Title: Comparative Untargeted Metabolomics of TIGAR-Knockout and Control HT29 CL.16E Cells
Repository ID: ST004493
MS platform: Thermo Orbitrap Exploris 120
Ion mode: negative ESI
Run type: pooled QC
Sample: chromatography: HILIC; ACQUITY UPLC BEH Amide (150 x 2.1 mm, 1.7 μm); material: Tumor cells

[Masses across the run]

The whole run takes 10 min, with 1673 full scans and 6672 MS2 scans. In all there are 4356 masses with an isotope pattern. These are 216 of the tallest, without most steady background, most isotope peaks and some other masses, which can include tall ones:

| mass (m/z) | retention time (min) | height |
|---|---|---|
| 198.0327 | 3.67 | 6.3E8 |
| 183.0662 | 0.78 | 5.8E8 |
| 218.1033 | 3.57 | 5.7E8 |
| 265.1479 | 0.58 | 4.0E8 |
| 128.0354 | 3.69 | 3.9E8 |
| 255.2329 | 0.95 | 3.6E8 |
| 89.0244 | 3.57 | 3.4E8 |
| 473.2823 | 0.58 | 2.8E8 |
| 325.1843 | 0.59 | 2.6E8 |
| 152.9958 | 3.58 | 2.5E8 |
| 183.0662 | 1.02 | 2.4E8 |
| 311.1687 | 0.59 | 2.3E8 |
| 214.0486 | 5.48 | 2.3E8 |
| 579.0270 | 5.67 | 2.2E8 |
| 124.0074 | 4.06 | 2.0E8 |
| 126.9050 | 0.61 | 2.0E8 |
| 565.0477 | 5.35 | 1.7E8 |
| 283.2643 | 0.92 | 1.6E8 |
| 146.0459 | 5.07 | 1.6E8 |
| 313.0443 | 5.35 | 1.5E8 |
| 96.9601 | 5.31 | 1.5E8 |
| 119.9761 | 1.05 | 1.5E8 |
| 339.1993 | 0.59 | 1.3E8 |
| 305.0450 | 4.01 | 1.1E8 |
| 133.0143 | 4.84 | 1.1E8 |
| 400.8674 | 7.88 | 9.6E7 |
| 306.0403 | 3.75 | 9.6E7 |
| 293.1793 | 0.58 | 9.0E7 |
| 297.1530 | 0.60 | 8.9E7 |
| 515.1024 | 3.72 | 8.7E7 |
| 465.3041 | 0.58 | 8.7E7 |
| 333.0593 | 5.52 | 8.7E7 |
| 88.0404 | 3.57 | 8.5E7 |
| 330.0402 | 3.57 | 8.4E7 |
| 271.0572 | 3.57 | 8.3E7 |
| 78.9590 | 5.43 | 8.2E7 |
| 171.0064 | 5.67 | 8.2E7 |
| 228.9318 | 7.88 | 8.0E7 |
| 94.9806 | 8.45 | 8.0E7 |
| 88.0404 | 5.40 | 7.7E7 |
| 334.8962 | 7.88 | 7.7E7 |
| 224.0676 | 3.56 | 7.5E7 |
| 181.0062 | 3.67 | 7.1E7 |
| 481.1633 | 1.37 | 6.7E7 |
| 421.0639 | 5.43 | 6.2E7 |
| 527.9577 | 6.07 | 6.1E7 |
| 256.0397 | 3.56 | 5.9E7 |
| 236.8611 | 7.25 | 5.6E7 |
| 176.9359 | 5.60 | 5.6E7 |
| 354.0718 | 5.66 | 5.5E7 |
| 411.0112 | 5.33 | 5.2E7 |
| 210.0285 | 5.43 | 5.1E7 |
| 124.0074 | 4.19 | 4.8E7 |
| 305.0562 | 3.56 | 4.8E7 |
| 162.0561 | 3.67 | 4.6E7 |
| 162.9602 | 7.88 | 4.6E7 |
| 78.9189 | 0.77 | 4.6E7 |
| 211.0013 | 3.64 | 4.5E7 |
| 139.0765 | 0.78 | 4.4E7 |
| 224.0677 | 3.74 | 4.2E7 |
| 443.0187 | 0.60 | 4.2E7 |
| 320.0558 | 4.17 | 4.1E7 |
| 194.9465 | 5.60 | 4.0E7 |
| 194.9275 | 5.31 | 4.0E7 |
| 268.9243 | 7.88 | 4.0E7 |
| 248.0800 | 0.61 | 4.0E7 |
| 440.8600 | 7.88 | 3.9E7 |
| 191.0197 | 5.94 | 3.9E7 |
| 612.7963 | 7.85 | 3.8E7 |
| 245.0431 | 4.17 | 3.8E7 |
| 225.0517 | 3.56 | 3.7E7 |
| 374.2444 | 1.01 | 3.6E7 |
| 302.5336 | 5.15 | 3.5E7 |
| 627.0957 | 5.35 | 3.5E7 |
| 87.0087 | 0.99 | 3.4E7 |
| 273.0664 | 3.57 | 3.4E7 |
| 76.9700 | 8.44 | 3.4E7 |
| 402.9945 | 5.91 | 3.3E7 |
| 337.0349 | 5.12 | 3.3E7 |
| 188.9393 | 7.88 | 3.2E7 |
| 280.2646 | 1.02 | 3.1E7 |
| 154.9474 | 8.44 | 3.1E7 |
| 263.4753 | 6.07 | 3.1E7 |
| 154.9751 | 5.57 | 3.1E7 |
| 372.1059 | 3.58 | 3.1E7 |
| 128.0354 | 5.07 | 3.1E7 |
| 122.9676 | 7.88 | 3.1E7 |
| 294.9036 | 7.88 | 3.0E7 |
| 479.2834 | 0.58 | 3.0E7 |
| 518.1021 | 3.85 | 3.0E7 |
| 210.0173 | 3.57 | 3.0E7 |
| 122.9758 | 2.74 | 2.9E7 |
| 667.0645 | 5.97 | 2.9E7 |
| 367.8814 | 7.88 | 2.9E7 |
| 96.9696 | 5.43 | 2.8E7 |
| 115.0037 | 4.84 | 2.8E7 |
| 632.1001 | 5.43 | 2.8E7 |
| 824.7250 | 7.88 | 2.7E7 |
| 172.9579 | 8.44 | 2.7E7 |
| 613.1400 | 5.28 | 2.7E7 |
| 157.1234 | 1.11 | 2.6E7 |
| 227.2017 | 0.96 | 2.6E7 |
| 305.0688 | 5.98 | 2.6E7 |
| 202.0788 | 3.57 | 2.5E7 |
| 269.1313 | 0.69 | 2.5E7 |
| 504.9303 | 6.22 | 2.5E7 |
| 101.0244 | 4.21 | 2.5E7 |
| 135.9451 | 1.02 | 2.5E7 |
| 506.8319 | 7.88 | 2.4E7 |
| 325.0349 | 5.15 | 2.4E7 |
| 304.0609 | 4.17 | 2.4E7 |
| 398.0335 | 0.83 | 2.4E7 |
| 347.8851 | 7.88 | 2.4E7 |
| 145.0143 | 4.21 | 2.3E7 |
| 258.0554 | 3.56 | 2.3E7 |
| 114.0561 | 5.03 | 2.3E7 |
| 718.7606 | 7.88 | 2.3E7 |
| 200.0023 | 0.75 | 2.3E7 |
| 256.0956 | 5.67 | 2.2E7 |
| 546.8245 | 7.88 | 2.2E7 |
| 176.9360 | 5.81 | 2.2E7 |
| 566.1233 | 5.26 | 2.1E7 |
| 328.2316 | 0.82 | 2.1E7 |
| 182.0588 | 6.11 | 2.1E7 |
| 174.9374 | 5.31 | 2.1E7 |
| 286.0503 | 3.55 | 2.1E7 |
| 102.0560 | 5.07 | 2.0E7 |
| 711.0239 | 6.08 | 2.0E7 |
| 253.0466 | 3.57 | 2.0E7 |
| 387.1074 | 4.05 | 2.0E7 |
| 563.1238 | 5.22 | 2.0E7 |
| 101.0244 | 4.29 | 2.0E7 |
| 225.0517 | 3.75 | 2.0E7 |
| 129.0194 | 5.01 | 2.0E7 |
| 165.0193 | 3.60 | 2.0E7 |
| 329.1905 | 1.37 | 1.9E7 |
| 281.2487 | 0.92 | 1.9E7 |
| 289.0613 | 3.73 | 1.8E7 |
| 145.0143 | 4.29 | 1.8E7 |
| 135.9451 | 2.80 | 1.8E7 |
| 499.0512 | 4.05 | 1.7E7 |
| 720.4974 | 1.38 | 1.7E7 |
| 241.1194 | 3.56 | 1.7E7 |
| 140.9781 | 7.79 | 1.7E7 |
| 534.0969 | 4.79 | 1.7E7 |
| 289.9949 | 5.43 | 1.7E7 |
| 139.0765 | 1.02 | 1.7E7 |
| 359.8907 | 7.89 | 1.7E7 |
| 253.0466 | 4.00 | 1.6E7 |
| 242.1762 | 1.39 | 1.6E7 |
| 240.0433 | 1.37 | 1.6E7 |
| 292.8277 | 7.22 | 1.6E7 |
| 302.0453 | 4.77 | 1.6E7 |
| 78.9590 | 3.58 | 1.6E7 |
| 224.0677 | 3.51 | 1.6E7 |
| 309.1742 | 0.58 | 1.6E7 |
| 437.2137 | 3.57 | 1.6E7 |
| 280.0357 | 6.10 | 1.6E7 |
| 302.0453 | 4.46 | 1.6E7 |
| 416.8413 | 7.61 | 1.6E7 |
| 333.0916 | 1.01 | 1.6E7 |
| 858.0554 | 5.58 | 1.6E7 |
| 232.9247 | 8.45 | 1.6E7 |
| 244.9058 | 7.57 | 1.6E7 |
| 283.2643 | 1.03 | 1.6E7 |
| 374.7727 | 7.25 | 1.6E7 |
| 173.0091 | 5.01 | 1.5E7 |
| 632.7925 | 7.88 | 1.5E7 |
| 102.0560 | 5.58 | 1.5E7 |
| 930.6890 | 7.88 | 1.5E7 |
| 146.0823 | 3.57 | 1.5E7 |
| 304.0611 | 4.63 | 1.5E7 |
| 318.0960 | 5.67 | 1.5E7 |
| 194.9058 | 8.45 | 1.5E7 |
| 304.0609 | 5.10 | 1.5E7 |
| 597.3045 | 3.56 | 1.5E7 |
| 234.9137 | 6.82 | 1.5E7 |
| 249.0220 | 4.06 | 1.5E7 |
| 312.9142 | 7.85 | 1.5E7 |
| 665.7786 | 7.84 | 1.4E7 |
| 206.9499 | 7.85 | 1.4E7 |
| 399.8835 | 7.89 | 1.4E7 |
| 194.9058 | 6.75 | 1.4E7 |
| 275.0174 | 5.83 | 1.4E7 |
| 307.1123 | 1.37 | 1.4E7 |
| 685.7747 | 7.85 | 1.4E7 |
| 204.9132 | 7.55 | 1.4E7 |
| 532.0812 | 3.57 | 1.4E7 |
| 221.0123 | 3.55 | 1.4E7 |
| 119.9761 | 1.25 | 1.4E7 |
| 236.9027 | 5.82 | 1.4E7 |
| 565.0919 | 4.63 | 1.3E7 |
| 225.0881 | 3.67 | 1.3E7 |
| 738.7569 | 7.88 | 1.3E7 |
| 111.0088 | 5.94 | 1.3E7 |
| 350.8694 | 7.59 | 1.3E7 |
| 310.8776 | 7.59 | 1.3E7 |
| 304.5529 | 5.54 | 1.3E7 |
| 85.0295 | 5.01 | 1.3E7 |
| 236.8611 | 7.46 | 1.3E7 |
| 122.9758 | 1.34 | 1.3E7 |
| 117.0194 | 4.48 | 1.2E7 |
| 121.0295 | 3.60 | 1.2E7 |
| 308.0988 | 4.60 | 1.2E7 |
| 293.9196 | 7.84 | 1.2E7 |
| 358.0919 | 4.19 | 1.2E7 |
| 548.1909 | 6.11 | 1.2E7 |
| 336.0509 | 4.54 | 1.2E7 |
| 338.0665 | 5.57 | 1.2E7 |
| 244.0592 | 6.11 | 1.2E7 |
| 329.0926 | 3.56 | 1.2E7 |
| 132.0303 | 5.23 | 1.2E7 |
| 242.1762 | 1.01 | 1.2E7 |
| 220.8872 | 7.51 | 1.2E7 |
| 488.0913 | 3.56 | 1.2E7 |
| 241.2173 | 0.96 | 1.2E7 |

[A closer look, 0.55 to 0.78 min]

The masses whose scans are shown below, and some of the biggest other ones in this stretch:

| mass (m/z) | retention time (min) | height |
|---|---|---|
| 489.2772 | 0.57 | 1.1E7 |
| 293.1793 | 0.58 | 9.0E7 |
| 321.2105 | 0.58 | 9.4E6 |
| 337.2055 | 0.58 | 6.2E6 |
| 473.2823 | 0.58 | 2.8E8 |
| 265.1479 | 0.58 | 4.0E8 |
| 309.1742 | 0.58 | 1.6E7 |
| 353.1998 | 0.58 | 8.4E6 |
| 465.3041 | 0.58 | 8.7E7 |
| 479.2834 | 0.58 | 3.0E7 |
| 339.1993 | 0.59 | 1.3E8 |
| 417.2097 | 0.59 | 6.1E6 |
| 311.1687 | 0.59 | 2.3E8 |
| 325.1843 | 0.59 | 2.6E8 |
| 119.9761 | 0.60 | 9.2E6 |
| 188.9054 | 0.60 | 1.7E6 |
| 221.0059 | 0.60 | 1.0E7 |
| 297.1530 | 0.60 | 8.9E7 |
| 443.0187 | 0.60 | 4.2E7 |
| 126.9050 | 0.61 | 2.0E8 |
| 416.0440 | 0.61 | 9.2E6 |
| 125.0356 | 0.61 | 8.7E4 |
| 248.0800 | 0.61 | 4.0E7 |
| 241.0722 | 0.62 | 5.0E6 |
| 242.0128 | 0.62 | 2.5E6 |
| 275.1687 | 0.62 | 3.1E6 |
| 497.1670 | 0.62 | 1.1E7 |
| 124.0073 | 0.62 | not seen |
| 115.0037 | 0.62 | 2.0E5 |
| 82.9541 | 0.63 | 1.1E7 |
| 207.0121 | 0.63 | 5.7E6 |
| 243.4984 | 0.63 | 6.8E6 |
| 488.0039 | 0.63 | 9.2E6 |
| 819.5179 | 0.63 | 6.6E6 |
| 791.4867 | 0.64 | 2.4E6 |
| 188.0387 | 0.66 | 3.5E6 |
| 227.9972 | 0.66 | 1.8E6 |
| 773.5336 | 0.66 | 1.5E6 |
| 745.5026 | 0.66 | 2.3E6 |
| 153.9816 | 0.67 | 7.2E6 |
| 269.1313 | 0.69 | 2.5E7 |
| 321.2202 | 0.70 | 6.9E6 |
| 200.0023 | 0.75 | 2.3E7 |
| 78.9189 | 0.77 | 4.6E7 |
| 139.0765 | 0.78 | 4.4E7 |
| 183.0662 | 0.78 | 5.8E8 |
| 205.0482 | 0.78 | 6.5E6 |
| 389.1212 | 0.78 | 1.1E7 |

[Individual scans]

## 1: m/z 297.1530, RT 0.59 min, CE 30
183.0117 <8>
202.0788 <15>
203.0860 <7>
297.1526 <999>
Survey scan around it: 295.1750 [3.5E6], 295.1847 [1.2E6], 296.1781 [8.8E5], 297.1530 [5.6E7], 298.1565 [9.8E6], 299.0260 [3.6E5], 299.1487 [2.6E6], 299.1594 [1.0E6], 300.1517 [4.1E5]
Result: Likely formula C16H26O3S ([M-H]-, ion C16H25O3S-).

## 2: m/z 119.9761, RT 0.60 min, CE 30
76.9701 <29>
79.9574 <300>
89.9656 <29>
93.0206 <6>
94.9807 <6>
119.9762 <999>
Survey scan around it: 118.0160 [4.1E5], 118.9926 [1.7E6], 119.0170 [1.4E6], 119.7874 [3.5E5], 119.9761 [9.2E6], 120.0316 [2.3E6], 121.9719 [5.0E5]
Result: Likely formula C2H3NO3S ([M-H]-, ion C2H2NO3S-). Estimated probability 0.99.
Fragment ions: 119.9762 = C2H2NO3S- precursor; 89.9656 = CNO2S- (CH2O lost); 76.9701 = CHO2S- (HNCO lost)
Chance of each structure for C2H3NO3S [M-H]-: cyanomethanesulfonic acid, N#CCS(=O)(=O)O, p=28%; 1H-azirine-2-sulfonic acid, O=S(=O)(O)C1=CN1, p=3%; not listed, p=69%

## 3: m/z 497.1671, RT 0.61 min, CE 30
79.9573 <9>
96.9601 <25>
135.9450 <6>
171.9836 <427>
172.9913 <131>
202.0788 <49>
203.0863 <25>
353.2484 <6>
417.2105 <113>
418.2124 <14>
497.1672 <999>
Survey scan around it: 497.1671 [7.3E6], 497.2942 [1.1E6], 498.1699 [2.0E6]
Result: Likely formula C24H34O7S2 ([M-H]-, ion C24H33O7S2-). Estimated probability 0.99.
Fragment ions: 497.1672 = C24H33O7S2- precursor; 417.2105 = C24H33O4S- (SO3 lost); 172.9913 = C6H5O4S-; 171.9836 = C6H4O4S-•; 96.9601 = HO4S-
Chance of each structure for C24H34O7S2 [M-H]-: 4-dodecyl-2-(4-sulfophenoxy)benzenesulfonic acid, CCCCCCCCCCCCc1ccc(S(=O)(=O)O)c(Oc2ccc(S(=O)(=O)O)cc2)c1, p=18%; 3-dodecyl-4-(4-sulfophenoxy)benzenesulfonic acid, CCCCCCCCCCCCc1cc(S(=O)(=O)O)ccc1Oc1ccc(S(=O)(=O)O)cc1, p=5%; 5-dodecyl-2-(4-sulfophenoxy)benzenesulfonic acid, CCCCCCCCCCCCc1ccc(Oc2ccc(S(=O)(=O)O)cc2)c(S(=O)(=O)O)c1, p=5%; 2-dodecyl-6-(4-sulfophenoxy)benzenesulfonic acid, CCCCCCCCCCCCc1cccc(Oc2ccc(S(=O)(=O)O)cc2)c1S(=O)(=O)O, p=5%; not listed, p=67%

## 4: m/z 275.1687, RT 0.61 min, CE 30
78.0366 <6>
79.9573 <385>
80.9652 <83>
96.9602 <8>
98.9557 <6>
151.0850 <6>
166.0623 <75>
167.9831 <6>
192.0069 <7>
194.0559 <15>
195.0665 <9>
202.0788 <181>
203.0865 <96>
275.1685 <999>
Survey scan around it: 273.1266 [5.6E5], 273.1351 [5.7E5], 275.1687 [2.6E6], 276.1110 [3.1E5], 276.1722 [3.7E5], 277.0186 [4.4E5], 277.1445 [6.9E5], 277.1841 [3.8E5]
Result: The ion is C14H27O3S-. This ion alone may not settle the call. Estimated probability 0.98.
Fragment ions: 275.1685 = C14H27O3S- precursor; 80.9652 = HO3S-

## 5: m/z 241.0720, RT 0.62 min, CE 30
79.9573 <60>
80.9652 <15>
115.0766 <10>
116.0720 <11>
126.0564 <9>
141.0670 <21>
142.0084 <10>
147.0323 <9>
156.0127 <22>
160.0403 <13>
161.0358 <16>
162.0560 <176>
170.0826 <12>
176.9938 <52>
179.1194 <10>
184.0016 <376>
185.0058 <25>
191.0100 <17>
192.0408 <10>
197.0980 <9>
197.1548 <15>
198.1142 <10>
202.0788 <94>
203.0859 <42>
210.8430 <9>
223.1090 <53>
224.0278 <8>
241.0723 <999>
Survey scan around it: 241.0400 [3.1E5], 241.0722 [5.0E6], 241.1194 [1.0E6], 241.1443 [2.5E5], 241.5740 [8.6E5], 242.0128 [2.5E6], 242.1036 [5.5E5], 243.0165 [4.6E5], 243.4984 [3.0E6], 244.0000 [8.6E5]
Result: Likely multiply charged ion. This ion alone may not settle the call. Estimated probability 0.90.

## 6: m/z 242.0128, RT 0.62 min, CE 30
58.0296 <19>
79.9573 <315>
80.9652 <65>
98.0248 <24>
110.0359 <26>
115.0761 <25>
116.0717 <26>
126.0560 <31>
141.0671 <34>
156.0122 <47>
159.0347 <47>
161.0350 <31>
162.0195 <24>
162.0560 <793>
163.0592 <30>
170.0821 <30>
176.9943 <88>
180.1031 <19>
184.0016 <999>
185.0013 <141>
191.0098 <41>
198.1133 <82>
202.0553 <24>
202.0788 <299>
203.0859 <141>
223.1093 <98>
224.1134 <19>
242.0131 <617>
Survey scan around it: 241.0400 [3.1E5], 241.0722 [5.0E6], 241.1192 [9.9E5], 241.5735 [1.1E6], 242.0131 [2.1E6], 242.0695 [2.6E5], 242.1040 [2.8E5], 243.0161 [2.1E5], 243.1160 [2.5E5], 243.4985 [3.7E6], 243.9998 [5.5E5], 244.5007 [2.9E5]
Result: Likely formula C9H9NO5S ([M-H]-, ion C9H8NO5S-).

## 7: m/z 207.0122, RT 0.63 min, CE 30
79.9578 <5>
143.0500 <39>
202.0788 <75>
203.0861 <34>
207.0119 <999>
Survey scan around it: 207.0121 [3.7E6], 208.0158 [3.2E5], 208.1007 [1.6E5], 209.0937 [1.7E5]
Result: Likely formula C10H8O3S ([M-H]-, ion C10H7O3S-).

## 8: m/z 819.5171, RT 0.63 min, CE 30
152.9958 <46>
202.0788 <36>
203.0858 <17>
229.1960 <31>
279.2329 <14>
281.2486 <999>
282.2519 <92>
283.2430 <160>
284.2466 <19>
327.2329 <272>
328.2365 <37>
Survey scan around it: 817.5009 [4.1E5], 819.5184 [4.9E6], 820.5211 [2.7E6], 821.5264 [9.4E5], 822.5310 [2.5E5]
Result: Fragments are those of a phosphatidylglycerol (or its isomer BMP). Mass fits PG 18:1_22:6, C46H77O10P, as [M-H]-. Chain lengths come from the fragments; sn-positions and double-bond positions are open.
Fragment ions: 327.2329 = C22H31O2-; 283.2430 = C21H31-; 281.2486 = C18H33O2-; 152.9958 = C3H6O5P-

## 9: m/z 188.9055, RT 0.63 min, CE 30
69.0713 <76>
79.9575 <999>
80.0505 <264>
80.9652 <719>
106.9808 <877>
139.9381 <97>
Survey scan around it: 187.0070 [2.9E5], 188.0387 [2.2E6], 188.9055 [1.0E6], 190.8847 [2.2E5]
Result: Likely inorganic or metal-containing ion. Estimated probability 0.65.

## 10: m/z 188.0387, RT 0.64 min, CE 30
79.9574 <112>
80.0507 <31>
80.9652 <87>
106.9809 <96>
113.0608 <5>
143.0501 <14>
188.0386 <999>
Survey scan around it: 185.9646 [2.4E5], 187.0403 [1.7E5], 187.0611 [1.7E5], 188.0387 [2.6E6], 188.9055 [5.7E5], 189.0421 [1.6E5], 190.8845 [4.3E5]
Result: The ion is C7H10NO3S-. Estimated probability 1.00.
Fragment ions: 188.0386 = C7H10NO3S- precursor; 113.0608 = C6H9O2- (CHNOS lost); 106.9809 = C2H3O3S- (C5H7N lost); 80.9652 = HO3S-; 80.0507 = C5H6N-

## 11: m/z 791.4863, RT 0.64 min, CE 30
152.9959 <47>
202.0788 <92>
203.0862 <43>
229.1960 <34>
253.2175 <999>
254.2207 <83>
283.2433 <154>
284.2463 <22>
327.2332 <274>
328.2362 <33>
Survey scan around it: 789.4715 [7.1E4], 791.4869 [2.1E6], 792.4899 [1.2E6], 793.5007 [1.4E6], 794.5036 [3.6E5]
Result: Level 3: PG 16:1_22:6 | C44H73O10P | [M-H]-.
Fragment ions: 327.2332 = C22H31O2-; 283.2433 = C21H31-; 253.2175 = C16H29O2-; 152.9959 = C3H6O5P-

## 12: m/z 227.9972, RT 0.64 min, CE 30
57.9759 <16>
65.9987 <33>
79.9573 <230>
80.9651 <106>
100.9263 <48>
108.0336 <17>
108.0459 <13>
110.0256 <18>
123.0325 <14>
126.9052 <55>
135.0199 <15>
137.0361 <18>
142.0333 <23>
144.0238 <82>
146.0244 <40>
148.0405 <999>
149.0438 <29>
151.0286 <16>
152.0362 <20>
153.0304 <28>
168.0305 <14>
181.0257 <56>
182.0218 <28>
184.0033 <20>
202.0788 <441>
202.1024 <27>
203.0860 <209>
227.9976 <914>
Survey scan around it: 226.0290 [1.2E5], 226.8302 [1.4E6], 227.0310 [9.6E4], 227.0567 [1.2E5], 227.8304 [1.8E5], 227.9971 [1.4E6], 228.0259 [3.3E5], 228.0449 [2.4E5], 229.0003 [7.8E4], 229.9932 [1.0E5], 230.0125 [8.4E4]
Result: Likely formula C8H7NO5S ([M-H]-, ion C8H6NO5S-). Estimated probability 0.97.
Fragment ions: 227.9976 = C8H6NO5S- precursor; 148.0405 = C8H6NO2- (SO3 lost); 80.9651 = HO3S-

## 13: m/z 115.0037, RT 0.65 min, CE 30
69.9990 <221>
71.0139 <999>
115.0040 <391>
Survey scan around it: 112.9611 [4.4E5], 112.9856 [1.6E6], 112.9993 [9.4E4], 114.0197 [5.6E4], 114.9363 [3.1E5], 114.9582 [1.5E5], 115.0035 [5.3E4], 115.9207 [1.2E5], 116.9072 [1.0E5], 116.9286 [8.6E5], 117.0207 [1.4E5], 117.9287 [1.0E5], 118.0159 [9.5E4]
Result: The ion is C4H3O4-. This scan alone may not settle the call. Estimated probability 0.98. The spectrum may be mixed.
Fragment ions: 115.0040 = C4H3O4- precursor; 71.0139 = C3H3O2- (CO2 lost)

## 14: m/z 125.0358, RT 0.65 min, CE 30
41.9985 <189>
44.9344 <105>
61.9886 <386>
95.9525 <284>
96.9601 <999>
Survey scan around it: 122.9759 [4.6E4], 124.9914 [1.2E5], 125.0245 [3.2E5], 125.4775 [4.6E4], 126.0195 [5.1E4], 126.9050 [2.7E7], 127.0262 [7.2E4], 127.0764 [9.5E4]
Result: The ion is C5H5N2O2-. This scan alone may not settle the call.

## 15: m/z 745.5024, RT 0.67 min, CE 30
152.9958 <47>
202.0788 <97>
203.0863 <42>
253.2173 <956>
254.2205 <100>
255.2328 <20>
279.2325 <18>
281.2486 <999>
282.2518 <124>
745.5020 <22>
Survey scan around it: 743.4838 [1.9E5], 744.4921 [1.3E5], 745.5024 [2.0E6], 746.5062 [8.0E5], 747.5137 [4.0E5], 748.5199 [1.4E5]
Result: Lipid: PG 16:1_18:1 (C40H75O10P, [M-H]-).
Fragment ions: 745.5020 = C40H74O10P- precursor; 281.2486 = C18H33O2-; 253.2173 = C16H29O2-; 152.9958 = C3H6O5P-

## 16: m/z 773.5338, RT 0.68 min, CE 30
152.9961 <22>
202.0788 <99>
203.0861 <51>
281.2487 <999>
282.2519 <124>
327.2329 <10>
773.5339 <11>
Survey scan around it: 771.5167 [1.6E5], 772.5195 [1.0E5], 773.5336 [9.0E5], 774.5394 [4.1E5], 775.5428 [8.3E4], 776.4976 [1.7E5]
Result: Lipid: PG 18:1_18:1 (C42H79O10P, [M-H]-). Chain lengths come from the fragments; sn-positions and double-bond positions are open.
Fragment ions: 773.5339 = C42H78O10P- precursor; 281.2487 = C18H33O2-

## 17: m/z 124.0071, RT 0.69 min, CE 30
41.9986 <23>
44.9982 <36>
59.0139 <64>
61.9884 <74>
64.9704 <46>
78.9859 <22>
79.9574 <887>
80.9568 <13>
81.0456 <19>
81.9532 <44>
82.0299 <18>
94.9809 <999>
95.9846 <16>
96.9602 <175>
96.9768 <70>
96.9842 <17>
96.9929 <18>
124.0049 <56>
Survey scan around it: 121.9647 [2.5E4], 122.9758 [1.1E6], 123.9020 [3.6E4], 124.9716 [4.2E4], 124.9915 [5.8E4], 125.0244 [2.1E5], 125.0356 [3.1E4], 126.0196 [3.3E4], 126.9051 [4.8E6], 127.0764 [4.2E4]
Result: [M-H]- of C2H7NO3S; best candidate, uncertain: Taurine, NCCS(=O)(=O)O. Estimated probability 0.55.
Fragment ions: 94.9809 = CH3O3S- (CH3N lost); 64.9704 = HO2S- (C2H5NO lost); 59.0139 = C2H3O2- (H3NOS lost)
Chance of each structure for C2H7NO3S [M-H]-: Taurine, NCCS(=O)(=O)O, p=55%; not listed, p=45%

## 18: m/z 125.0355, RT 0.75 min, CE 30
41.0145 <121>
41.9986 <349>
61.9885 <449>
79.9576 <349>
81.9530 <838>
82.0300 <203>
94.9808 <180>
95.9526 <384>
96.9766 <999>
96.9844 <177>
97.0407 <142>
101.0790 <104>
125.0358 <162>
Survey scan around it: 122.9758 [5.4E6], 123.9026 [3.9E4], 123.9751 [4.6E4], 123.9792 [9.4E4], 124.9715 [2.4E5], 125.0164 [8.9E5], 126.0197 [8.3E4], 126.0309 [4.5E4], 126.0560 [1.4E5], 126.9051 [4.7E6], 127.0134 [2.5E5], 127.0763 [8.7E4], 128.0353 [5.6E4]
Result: Ion formula probably C5H5N2O2-.

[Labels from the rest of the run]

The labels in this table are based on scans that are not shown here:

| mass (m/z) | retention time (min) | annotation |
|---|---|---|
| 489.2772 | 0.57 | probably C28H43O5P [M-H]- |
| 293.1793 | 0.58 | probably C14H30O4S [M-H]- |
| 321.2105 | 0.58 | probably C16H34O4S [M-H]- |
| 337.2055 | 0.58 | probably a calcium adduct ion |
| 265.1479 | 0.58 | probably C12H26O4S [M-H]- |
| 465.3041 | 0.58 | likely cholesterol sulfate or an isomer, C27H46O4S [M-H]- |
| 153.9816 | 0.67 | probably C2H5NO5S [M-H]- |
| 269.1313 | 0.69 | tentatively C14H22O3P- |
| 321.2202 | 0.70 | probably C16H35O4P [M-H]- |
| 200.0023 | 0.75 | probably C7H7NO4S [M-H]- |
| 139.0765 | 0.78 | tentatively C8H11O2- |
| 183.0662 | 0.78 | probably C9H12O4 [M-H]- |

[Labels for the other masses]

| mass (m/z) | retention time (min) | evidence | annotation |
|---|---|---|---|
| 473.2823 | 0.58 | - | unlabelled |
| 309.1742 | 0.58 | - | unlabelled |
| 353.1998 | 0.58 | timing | probably [M+CH3COO]- of the molecule that gives 293.1793 (C14H30O4S) |
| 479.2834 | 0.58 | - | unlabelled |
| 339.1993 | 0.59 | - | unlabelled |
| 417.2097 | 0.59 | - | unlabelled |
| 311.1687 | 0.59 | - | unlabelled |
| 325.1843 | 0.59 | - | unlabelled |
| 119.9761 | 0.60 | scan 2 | probably C2H3NO3S [M-H]- |
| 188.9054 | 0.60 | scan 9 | probably an inorganic or metal-containing ion |
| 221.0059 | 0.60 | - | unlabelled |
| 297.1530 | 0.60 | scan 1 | probably C16H26O3S [M-H]- |
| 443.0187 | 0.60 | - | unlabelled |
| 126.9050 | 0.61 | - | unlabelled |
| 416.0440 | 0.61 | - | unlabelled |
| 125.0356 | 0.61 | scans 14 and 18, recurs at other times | probably C5H5N2O2- (perhaps background, or a peak's tail) |
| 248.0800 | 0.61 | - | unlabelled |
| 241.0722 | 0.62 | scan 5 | probably a multiply charged ion |
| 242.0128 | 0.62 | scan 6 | probably C9H9NO5S [M-H]- |
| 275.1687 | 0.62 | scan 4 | probably C14H27O3S- |
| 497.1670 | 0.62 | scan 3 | probably C24H34O7S2 [M-H]- |
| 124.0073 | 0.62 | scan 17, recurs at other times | tentatively Taurine, C2H7NO3S [M-H]- (not in the survey scan, so doubtful) (perhaps background, or a peak's tail) |
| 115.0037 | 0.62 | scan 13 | probably C4H3O4- (the spectrum may be mixed) |
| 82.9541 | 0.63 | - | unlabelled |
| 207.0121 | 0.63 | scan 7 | probably C10H8O3S [M-H]- |
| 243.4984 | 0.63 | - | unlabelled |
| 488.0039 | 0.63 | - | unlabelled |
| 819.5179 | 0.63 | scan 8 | PG 18:1_22:6 or its isomer BMP, C46H77O10P [M-H]- |
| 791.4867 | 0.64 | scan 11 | PG 16:1_22:6 or its isomer BMP, C44H73O10P [M-H]- |
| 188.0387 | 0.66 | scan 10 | C7H10NO3S- |
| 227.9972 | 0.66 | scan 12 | probably C8H7NO5S [M-H]- |
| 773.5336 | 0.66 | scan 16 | PG 18:1_18:1 or its isomer BMP, C42H79O10P [M-H]- |
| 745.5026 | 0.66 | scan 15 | PG 16:1_18:1 or its isomer BMP, C40H75O10P [M-H]- |
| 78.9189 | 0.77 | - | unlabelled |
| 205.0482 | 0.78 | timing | probably [M+Na-2H]- of the molecule that gives 183.0662 (C9H12O4) |
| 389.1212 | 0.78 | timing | probably [2M+Na-2H]- of the molecule that gives 183.0662 (C9H12O4) |

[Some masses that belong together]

- At 0.58 min, 2 masses probably come from one molecule, C14H30O4S: 293.1793 [M-H]- and 353.1998 [M+CH3COO]-.
- At 0.78 min, 3 masses probably come from one molecule, C9H12O4: 183.0662 [M-H]-, 205.0482 [M+Na-2H]- and 389.1212 [2M+Na-2H]-.